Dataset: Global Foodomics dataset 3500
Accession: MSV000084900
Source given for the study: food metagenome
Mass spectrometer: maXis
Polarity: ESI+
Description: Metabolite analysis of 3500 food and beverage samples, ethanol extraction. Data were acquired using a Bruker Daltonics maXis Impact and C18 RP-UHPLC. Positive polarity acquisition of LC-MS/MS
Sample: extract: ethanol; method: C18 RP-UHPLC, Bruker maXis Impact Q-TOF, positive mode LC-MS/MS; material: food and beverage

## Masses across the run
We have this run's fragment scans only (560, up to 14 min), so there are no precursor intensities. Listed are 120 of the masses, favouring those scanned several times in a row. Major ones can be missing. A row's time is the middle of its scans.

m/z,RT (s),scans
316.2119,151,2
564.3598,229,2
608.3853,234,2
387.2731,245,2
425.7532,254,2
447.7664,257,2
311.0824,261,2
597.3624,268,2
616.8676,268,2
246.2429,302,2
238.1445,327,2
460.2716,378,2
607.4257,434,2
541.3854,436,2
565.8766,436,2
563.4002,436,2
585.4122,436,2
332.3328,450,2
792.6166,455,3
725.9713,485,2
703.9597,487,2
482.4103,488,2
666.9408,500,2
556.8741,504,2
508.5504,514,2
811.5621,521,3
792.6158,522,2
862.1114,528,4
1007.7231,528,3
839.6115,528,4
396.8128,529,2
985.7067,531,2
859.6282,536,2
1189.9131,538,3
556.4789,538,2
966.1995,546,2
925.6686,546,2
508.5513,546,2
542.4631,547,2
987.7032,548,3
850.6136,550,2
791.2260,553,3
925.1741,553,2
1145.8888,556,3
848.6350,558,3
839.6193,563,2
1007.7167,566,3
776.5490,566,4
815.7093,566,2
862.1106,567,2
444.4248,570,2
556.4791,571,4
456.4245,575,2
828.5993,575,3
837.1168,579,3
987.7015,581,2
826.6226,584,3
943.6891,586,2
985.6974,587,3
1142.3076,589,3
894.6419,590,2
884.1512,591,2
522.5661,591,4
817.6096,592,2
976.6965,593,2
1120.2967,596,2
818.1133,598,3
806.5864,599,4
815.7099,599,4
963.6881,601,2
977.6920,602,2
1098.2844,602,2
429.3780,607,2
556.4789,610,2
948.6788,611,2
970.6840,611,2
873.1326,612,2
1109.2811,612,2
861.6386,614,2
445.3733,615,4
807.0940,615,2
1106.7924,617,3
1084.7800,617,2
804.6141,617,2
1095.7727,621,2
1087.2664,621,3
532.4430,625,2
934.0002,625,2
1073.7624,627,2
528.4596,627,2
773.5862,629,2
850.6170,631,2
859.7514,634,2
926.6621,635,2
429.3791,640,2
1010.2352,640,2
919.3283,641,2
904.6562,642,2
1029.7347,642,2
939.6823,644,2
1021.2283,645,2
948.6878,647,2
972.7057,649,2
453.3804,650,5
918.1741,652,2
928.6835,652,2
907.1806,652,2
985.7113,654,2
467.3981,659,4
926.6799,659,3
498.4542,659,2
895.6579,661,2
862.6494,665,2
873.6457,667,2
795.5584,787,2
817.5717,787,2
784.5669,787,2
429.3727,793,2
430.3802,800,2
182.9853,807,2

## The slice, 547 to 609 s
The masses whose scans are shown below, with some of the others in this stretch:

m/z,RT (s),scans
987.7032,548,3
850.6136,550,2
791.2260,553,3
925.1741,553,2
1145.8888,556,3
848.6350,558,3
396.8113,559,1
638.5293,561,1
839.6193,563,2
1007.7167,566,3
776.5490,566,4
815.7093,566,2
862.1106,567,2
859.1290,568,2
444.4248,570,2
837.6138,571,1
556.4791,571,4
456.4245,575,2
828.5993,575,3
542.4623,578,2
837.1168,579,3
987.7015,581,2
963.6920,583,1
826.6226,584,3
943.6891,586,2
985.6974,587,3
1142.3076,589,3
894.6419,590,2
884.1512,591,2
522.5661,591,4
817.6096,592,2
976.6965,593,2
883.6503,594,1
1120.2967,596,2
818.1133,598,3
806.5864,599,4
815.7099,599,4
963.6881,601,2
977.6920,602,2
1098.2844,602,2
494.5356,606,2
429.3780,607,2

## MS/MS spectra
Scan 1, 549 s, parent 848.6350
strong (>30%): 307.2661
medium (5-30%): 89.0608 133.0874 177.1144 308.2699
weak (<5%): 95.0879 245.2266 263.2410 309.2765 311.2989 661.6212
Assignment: Small ions: 89.0608 C4H9O2+.

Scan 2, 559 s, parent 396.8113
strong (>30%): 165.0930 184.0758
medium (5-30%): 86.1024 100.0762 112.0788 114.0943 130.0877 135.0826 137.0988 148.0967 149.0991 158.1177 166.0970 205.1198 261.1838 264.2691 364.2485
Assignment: Small ions: 148.0967 C6H14NO3+, 130.0877 C6H12NO2+.

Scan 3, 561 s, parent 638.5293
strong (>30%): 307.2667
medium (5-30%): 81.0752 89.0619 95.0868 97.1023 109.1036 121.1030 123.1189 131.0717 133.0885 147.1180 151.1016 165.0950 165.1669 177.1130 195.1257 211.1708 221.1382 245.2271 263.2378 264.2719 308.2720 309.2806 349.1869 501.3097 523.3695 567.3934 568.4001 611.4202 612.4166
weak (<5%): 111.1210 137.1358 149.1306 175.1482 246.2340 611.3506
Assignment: Small ions: 147.1180 C11H15+, 131.0717 C6H11O3+, 97.1023 C7H13+, 95.0868 C7H11+.

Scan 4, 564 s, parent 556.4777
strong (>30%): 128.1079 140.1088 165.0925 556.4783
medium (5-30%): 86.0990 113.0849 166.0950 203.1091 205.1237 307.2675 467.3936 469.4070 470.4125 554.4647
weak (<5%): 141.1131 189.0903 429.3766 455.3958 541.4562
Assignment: Small ions: 165.0925 C10H13O2+, 128.1079 C7H14NO+.

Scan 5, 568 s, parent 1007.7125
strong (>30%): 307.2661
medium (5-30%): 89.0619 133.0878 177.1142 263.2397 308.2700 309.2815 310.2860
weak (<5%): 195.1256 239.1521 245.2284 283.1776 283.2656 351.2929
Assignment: Ion formula probably C59H101NaO9P+. Another ion of the same compound would help confirm this. (p = 0.77).
Annotated peaks:
283.2656 C18H35O2+

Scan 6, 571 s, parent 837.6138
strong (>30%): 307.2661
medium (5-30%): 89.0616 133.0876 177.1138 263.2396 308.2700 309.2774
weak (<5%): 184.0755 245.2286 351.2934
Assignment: Ion formula probably C47H86N2O8P+. Another ion of the same compound would help confirm this. (p = 0.55)

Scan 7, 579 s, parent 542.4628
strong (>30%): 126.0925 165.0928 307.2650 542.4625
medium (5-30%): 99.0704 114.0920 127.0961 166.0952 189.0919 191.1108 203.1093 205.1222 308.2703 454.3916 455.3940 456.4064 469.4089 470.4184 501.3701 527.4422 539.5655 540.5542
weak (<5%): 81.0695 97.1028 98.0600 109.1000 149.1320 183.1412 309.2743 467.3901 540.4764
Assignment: Small ions: 126.0925 C7H12NO+, 114.0920 C6H12NO+.

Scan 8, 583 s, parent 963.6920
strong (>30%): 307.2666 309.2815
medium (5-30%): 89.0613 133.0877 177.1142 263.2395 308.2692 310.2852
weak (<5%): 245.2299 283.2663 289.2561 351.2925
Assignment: Ion formula probably C54H95N2O12+. Much of the strong signal is not assigned to this ion.

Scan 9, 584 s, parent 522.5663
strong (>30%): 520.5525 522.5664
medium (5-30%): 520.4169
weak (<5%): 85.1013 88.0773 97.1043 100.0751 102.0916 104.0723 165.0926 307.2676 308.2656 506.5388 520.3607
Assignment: Small ions: 165.0926 C10H13O2+, 85.1013 C6H13+.

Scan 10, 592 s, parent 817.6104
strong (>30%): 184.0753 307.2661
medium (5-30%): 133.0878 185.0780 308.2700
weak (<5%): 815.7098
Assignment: Ion formula probably C44H86N2O9P+. Another ion of the same compound would help confirm this.

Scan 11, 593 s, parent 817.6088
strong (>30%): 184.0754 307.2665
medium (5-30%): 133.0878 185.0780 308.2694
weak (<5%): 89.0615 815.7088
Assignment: Ion formula probably C44H86N2O9P+. Another ion of the same compound would help confirm this. (p = 0.54).
Annotated peaks:
184.0754 C12H10NO+

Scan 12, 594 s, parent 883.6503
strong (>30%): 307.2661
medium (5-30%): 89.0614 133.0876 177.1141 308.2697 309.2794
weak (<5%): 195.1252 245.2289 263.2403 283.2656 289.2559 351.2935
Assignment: Ion formula probably C50H91O12+. (p = 0.53).
Annotated peaks:
283.2656 C18H35O2+

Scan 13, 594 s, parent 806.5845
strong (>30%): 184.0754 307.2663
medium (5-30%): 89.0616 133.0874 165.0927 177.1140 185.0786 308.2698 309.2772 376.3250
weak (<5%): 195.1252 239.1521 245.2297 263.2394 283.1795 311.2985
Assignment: Ion formula probably C45H86KNO6P+. Another ion of the same compound would help confirm this. (p = 0.60).
Annotated peaks:
184.0754 C12H10NO+
165.0927 C10H13O2+

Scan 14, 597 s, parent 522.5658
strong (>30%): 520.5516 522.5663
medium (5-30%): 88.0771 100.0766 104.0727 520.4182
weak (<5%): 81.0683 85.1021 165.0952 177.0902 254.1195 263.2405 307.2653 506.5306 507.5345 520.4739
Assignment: Small ions: 100.0766 C5H10NO+, 85.1021 C6H13+.

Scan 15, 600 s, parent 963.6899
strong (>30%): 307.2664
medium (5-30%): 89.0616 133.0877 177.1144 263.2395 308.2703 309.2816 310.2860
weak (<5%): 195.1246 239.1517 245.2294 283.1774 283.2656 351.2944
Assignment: Ion formula probably C54H95N2O12+. Much of the strong signal is not assigned to this ion.

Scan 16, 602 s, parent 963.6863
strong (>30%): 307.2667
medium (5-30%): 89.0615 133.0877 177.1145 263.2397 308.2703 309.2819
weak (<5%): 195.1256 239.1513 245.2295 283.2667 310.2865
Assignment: Ion formula probably C54H95N2O12+. Much of the strong signal is not assigned to this ion.

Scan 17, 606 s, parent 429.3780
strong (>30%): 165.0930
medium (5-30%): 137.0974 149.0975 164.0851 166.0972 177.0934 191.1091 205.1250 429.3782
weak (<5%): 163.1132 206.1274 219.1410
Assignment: Small ions: 149.0975 C10H13O+, 137.0974 C9H13O+.

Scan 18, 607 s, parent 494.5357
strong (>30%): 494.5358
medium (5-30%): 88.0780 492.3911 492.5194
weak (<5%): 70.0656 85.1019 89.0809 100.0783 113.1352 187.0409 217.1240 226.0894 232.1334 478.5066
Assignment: Small ions: 85.1019 C6H13+, 70.0656 C4H8N+.

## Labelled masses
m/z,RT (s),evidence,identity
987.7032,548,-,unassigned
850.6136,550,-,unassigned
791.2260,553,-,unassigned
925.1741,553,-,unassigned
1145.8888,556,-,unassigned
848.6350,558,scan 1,unassigned
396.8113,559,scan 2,unassigned
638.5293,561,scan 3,unassigned
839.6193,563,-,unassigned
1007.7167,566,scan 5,"tentatively C59H101NaO9P+, in a PEG-type series, so probably a contaminant"
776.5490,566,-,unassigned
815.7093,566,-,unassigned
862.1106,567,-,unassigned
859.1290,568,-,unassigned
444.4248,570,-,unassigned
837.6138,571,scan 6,tentatively C47H86N2O8P+
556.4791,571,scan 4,unassigned
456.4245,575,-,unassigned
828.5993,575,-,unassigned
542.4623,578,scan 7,unassigned
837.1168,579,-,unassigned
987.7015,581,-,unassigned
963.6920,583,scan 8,tentatively C54H95N2O12+ (the spectrum may be mixed)
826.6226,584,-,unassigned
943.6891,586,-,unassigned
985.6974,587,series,"probably an ethoxylated polymer, one of a series 44.026 Da apart in neutral mass"
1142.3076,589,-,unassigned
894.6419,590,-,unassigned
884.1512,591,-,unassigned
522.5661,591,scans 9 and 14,unassigned
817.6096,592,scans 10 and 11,tentatively C44H86N2O9P+
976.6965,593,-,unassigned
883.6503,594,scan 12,tentatively C50H91O12+
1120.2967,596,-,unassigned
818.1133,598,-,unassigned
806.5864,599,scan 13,tentatively C45H86KNO6P+
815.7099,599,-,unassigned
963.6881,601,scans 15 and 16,tentatively C54H95N2O12+ (the spectrum may be mixed)
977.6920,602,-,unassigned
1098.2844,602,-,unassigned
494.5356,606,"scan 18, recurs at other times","unassigned (perhaps background, or a peak's tail)"
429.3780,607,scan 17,unassigned